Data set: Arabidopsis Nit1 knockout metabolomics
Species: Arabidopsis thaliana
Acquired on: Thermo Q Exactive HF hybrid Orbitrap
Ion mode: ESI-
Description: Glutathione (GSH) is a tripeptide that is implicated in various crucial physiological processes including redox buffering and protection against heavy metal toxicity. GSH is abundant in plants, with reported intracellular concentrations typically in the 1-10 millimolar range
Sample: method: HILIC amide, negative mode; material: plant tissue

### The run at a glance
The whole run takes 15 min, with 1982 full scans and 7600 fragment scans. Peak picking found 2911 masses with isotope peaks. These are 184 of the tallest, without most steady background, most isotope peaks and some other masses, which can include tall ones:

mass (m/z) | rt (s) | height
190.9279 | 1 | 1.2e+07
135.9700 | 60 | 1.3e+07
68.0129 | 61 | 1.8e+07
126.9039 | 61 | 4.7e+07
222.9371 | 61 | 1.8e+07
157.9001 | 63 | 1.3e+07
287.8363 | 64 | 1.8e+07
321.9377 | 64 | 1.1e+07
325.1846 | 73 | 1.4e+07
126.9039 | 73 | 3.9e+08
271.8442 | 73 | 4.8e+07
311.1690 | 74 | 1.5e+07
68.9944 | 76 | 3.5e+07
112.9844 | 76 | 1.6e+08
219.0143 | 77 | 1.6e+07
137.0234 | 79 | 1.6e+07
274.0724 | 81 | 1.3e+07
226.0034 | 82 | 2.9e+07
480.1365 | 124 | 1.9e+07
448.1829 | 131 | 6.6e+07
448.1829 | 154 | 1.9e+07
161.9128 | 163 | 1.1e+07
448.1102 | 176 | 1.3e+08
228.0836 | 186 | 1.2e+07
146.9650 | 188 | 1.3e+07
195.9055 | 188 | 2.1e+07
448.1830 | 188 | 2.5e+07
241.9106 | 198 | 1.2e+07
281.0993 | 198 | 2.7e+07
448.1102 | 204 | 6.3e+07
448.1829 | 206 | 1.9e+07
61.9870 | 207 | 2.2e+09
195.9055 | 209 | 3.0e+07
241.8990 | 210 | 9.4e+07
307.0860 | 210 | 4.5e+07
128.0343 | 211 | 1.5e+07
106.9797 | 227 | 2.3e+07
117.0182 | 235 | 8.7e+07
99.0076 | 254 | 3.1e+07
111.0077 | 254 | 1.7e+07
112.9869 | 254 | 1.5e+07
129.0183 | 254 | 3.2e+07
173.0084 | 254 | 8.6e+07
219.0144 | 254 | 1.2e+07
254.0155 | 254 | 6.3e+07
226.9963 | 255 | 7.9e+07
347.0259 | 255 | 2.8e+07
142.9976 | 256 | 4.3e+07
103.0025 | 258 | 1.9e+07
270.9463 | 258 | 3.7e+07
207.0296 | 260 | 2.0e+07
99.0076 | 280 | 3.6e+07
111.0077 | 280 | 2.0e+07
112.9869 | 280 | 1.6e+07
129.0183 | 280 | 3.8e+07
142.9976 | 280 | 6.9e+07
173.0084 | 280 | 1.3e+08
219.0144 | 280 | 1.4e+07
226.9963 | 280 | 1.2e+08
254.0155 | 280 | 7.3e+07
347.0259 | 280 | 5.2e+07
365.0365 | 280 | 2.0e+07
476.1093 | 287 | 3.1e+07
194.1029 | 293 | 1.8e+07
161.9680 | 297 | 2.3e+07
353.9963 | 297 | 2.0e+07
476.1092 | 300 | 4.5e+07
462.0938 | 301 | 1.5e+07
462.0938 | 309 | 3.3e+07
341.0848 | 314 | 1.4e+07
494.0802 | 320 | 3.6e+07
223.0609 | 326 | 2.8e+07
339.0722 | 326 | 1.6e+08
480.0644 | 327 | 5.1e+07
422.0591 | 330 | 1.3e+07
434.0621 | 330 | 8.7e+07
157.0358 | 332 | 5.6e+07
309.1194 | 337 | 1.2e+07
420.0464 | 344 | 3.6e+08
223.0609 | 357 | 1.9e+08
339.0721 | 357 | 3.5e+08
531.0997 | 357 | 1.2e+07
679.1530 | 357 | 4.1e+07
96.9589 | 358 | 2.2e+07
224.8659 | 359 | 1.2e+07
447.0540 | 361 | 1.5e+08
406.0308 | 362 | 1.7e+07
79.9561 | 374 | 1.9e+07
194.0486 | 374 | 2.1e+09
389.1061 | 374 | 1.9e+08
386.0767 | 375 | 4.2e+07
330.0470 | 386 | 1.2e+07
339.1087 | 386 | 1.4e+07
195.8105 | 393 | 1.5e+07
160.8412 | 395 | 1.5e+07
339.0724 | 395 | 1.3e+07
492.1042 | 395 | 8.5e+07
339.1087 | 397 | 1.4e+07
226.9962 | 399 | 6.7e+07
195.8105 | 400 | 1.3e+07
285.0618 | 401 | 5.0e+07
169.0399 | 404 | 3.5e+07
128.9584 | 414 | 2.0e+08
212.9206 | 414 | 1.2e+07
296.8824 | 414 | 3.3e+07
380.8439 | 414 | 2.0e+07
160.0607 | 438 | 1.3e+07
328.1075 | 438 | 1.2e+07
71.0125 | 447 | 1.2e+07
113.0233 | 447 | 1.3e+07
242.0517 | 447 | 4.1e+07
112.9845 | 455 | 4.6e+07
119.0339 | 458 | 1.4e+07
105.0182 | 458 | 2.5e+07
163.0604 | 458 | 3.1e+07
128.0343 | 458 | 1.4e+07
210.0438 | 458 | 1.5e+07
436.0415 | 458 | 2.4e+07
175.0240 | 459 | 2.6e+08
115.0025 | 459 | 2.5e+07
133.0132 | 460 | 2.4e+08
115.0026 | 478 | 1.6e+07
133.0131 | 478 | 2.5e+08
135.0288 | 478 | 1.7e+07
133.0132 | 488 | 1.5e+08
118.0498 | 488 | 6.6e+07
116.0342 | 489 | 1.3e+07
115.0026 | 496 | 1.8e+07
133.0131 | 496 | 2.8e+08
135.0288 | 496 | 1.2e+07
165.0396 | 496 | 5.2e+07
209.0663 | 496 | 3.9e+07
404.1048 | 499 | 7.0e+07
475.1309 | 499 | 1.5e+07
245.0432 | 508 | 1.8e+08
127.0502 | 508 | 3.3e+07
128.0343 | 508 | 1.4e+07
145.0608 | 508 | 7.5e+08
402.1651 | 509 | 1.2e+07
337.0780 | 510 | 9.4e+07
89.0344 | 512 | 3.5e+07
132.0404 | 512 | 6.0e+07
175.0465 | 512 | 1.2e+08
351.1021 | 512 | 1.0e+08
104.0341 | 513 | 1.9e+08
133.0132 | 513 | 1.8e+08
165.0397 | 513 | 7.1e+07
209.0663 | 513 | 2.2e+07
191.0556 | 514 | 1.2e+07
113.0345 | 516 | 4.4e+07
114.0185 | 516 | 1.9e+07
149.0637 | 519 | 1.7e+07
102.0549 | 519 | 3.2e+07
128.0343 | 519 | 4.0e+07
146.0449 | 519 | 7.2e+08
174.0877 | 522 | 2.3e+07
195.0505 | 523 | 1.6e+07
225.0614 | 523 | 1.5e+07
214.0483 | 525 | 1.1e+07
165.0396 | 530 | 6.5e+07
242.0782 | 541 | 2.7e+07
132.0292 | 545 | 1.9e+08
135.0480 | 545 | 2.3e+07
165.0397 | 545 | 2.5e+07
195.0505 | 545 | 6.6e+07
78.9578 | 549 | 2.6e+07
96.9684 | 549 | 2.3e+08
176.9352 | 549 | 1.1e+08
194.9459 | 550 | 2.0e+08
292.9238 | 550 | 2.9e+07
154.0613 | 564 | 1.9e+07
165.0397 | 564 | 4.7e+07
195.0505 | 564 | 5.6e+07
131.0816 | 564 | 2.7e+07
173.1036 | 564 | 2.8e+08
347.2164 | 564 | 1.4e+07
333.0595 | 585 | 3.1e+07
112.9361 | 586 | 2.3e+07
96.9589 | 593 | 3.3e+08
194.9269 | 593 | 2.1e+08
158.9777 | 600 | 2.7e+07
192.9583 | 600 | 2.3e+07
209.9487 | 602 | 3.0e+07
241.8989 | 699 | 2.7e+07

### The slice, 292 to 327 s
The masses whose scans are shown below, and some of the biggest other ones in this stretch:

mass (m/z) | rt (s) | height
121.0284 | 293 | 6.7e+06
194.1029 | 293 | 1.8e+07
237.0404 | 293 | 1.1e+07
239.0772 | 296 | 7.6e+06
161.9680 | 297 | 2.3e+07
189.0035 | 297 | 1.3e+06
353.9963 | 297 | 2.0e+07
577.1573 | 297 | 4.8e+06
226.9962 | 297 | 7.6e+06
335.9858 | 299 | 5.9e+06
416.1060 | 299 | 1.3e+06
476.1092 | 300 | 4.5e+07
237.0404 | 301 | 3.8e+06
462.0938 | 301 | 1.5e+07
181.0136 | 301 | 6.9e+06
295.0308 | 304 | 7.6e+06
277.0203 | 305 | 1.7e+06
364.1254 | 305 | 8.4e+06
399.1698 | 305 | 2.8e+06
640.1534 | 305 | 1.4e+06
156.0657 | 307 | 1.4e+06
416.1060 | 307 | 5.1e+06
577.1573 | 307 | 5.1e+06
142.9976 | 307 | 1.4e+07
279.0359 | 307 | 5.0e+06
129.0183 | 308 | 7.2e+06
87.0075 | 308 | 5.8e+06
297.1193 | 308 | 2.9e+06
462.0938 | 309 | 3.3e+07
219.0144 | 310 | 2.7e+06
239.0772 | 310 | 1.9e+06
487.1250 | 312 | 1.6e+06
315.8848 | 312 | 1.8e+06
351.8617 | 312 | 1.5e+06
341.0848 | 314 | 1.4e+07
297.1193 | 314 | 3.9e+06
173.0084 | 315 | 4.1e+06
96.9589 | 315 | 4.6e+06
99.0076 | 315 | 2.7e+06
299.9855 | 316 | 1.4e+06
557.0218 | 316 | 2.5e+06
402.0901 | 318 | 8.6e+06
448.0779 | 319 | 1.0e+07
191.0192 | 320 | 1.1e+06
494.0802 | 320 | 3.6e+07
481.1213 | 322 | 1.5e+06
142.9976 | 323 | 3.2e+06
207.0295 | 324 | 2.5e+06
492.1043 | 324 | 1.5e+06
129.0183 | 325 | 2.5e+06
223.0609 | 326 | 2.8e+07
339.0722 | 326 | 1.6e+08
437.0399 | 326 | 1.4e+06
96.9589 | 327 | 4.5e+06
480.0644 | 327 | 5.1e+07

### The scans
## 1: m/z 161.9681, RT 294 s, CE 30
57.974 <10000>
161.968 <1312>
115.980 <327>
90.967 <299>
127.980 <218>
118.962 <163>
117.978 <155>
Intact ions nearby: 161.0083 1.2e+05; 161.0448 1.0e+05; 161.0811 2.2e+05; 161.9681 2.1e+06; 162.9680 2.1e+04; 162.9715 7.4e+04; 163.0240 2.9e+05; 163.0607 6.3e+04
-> Reads as inorganic or metal-containing ion.

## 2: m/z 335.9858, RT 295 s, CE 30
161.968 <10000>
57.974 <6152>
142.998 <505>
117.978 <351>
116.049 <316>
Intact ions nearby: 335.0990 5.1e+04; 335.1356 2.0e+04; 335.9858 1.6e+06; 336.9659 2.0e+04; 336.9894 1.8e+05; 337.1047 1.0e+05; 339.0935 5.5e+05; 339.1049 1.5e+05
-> Reads as inorganic or metal-containing ion.

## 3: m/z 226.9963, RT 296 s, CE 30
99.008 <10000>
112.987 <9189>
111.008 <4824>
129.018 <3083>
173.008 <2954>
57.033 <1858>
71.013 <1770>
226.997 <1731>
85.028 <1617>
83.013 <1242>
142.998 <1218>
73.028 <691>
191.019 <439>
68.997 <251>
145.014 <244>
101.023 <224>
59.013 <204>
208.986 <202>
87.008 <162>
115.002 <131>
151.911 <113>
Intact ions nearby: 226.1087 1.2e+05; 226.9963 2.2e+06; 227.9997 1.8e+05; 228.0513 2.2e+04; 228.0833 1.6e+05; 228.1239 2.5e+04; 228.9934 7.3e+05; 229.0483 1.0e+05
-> C6H8ClO7-; most likely C6H9ClO7 as [M-H]-. No structure assigned.
Possible structures (probability): O=C1OC(C(O)CO)C2(O)OC12O as [M+Cl]- (8%); 5-[(1S)-1,2-dihydroxyethyl]-4-hydroperoxyoxolane-2,3-dione, O=C1OC(C(O)CO)C(OO)C1=O as [M+Cl]- (7%); 5-[(1S)-1,2-dihydroxyethyl]-3,3-dihydroxyoxolane-2,4-dione, O=C1OC(C(O)CO)C(=O)C1(O)O as [M+Cl]- (6%); O=C(O)C(O)C(O)C(Cl)C(O)C(=O)O as [M-H]- (in silico) (4%); something else (75%)

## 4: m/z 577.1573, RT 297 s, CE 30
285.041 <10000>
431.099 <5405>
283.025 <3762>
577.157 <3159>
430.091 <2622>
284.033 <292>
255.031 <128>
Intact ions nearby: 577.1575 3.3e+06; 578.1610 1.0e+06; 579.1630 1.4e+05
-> Level 2: Kaempferitrin | C27H30O14 | [M-H]- | CC1OC(Oc2cc(O)c3c(=O)c(OC4OC(C)C(O)C(O)C4O)c(-c4ccc(O)cc4)oc3c2)C(O)C(O)C1O Regioisomers cannot be ruled out by MS2. (Flavonoids)

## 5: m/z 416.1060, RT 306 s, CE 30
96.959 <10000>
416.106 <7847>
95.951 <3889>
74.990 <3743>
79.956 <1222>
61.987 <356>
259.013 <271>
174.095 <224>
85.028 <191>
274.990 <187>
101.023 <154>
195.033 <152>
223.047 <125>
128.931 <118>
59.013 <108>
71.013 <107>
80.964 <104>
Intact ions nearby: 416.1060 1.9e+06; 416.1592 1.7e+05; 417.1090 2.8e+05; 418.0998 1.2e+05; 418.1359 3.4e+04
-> C14H26NO9S2-; most likely C14H27NO9S2 as [M-H]-. No structure assigned. Likely class: Organooxygen compounds.

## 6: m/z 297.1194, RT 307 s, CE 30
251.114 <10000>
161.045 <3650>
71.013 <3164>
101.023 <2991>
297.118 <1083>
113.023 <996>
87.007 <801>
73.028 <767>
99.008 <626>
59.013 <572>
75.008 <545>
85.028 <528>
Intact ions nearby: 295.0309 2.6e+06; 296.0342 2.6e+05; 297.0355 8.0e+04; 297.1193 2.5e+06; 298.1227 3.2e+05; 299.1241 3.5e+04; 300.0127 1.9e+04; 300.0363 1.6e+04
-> Ion formula C11H21O9-; adduct and structure open.

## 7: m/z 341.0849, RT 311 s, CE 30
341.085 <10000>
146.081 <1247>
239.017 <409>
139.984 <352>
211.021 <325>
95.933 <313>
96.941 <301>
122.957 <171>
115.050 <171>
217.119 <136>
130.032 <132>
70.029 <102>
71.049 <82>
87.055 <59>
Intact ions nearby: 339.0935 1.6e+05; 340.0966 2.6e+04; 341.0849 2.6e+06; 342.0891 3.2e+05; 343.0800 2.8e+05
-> C11H21N2O6S2-; most likely C11H22N2O6S2 as [M-H]-. No structure assigned. Likely class: Carboxylic acids and derivatives.
Possible structures for C11H22N2O6S2 [M-H]- (probability): CC(C)(CO)C(O)C(=O)NCCC(=O)NCCS(=O)(=O)S (in silico) (12%); something else (88%)

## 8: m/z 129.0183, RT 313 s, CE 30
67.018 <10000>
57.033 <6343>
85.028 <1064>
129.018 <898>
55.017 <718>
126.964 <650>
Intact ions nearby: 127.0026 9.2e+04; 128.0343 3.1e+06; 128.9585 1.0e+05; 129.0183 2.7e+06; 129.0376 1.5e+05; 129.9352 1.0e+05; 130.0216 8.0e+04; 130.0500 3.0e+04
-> Ion formula C5H5O4-; adduct and structure open.

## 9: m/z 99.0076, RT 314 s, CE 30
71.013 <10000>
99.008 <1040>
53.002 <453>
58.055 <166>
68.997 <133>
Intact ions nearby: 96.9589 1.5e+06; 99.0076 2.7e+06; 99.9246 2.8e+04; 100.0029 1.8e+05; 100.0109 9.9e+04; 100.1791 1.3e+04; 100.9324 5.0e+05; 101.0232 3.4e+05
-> Ion formula C4H3O3-; adduct and structure open.

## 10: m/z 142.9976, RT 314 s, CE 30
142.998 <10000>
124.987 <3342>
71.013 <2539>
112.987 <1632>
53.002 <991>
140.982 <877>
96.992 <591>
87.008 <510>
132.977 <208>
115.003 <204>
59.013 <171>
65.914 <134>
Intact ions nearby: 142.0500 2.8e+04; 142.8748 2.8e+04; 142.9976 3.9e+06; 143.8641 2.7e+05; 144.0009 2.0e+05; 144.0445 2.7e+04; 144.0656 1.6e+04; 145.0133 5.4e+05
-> Ion formula C5H3O5-; adduct and structure open.

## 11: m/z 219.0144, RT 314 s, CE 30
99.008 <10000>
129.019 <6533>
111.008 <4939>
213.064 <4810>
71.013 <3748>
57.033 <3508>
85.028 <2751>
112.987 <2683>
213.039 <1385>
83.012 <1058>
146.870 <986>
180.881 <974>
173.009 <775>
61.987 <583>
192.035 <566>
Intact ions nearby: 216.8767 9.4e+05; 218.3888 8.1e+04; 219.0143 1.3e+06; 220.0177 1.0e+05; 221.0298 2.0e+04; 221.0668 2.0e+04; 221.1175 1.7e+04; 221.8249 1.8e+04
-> Ion formula C7H7O8-; adduct and structure open.

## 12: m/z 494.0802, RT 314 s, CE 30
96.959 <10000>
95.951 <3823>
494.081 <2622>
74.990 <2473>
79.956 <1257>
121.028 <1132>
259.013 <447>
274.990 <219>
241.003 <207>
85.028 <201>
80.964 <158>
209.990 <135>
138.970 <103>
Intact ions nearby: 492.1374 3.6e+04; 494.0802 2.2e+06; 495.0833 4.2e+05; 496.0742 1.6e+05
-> Ion formula C18H24NO11S2-; adduct and structure open.

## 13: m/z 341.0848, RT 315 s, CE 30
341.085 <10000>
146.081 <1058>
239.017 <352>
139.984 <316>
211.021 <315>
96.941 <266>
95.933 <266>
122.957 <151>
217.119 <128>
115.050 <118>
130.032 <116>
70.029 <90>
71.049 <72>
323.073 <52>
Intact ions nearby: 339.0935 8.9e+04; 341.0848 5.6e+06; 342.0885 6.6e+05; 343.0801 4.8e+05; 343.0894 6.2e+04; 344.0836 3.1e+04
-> C11H21N2O6S2-; most likely C11H22N2O6S2 as [M-H]-. No structure assigned. Likely class: Carboxylic acids and derivatives.
Possible structures for C11H22N2O6S2 [M-H]- (probability): CC(C)(CO)C(O)C(=O)NCCC(=O)NCCS(=O)(=O)S (in silico) (12%); something else (88%)

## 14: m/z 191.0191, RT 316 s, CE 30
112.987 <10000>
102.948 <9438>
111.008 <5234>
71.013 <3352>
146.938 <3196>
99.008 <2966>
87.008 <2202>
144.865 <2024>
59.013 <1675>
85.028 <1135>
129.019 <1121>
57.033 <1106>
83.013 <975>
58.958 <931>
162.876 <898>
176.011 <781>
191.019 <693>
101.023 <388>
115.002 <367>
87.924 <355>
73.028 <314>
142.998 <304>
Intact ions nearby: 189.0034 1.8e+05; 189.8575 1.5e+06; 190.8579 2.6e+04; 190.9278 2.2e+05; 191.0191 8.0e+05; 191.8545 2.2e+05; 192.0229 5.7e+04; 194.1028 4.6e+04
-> Ion formula C6H7O7-; adduct and structure open.

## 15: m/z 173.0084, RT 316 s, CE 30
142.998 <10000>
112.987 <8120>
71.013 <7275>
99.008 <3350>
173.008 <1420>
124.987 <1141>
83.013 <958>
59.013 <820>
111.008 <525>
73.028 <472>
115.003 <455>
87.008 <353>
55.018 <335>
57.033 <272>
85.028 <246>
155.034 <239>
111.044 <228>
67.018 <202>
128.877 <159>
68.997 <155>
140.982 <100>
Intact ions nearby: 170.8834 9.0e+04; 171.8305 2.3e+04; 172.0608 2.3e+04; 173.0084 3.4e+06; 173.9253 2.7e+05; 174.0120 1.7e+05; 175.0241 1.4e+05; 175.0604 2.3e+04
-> Dehydroascorbic acid, C6H6O6, [M-H]-, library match (level 2). SMILES O=C1OC(C(O)CO)C(=O)C1=O. Class: Lactones.

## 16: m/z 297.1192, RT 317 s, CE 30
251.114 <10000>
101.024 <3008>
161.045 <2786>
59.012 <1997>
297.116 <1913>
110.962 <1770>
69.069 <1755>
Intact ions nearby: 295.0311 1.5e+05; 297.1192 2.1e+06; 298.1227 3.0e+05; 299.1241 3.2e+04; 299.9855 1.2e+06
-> Ion formula C11H21O9-; adduct and structure open.

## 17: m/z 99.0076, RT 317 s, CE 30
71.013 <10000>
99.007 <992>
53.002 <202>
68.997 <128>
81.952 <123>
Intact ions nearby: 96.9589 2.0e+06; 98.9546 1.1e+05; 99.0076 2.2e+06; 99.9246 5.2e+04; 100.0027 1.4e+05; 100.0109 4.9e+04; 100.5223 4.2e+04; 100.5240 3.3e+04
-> Ion formula C4H3O3-; adduct and structure open.

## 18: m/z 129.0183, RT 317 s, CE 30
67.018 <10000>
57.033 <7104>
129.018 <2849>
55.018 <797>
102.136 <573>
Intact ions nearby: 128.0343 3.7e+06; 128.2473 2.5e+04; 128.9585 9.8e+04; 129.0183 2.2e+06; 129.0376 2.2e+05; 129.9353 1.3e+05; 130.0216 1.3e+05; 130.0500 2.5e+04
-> Ion formula C5H5O4-; adduct and structure open.

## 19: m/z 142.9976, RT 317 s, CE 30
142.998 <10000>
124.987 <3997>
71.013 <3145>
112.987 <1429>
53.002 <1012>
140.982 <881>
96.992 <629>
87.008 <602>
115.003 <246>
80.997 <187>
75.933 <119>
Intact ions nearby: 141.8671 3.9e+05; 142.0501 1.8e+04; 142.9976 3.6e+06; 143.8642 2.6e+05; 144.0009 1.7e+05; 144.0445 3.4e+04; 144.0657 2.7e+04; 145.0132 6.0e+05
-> Ion formula C5H3O5-; adduct and structure open.

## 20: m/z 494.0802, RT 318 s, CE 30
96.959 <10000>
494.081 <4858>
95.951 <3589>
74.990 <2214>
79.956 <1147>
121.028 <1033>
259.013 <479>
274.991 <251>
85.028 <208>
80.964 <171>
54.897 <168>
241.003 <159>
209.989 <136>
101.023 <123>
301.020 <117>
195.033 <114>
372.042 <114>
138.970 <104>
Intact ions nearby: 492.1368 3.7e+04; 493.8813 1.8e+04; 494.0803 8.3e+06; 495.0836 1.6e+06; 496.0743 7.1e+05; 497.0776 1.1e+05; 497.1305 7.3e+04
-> Ion formula C18H24NO11S2-; adduct and structure open.

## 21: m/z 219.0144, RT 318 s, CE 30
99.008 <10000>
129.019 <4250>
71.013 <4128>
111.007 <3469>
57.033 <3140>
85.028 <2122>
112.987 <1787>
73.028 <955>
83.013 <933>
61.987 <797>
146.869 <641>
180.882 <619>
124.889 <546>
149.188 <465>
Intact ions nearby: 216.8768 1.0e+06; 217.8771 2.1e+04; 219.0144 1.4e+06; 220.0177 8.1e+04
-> Ion formula C7H7O8-; adduct and structure open.

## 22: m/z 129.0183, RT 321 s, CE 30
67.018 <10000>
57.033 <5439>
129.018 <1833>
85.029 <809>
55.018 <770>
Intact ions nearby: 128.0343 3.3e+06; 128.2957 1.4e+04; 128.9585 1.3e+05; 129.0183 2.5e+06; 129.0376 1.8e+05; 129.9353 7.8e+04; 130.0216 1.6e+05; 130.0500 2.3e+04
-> Ion formula C5H5O4-; adduct and structure open.

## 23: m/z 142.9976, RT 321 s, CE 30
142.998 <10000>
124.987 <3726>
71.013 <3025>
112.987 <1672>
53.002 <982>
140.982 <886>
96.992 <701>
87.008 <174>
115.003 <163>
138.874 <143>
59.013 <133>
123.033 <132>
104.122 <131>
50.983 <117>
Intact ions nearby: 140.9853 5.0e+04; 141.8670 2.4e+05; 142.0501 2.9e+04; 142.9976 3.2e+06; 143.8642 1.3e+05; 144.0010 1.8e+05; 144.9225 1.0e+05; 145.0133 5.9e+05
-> Ion formula C5H3O5-; adduct and structure open.

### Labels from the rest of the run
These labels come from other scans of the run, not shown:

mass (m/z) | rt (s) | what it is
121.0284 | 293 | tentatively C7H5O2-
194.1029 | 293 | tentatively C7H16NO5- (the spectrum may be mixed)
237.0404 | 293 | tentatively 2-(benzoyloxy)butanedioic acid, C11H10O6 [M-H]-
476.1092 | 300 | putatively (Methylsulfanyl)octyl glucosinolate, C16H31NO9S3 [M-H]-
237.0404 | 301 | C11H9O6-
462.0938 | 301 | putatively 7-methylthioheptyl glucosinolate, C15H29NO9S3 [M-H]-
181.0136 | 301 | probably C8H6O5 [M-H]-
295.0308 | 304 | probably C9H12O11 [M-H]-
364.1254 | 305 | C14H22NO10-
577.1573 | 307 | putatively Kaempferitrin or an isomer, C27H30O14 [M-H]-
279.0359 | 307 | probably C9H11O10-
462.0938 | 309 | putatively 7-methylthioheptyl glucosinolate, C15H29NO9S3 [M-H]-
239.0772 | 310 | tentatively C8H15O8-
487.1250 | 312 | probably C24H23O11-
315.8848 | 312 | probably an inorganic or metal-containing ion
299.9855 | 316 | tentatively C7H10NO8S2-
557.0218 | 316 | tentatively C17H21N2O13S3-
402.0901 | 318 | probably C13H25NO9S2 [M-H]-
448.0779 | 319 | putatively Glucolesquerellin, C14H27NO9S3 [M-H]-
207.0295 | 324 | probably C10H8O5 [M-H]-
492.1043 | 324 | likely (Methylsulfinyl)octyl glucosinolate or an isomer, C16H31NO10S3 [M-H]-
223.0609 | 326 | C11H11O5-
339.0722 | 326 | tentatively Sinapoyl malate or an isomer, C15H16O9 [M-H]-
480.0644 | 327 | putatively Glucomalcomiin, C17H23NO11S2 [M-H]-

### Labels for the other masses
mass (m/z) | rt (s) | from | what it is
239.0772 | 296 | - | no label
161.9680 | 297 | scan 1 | probably an inorganic or metal-containing ion
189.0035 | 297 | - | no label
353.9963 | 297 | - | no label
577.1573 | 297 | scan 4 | putatively Kaempferitrin or an isomer, C27H30O14 [M-H]-
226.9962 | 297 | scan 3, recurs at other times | probably C6H9ClO7 [M-H]- (perhaps background, or a peak's tail)
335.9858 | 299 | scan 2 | probably an inorganic or metal-containing ion
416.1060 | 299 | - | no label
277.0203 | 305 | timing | probably [M-H-H2O]- of the molecule that gives 295.0308 (C9H12O11)
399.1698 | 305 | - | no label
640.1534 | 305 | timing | probably [M+NO3]- of the molecule that gives 577.1573 (putatively Kaempferitrin or an isomer)
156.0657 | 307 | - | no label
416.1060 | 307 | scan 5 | probably C14H27NO9S2 [M-H]-
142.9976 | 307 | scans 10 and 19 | C5H3O5-
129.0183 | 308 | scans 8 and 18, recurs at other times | C5H5O4- (perhaps background, or a peak's tail)
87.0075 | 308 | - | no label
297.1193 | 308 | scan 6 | C11H21O9-
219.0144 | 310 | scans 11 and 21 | C7H7O8-
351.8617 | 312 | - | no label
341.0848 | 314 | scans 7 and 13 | probably C11H22N2O6S2 [M-H]-
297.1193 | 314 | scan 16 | C11H21O9-
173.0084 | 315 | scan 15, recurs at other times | putatively Dehydroascorbic acid, C6H6O6 [M-H]- (perhaps background, or a peak's tail)
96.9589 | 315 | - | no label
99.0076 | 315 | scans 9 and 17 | C4H3O3-
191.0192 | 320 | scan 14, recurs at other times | C6H7O7- (perhaps background, or a peak's tail)
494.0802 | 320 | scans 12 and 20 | C18H24NO11S2-
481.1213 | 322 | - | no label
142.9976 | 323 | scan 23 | C5H3O5-
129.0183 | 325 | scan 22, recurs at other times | C5H5O4- (perhaps background, or a peak's tail)
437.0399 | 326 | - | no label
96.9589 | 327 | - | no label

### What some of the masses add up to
- At 304 s, 2 masses probably come from one molecule, C9H12O11: 295.0308 [M-H]- and 277.0203 [M-H-H2O]-.
- At 307 s, 2 masses probably come from one molecule, putatively Kaempferitrin or an isomer (C27H30O14): 577.1573 [M-H]- and 640.1534 [M+NO3]-.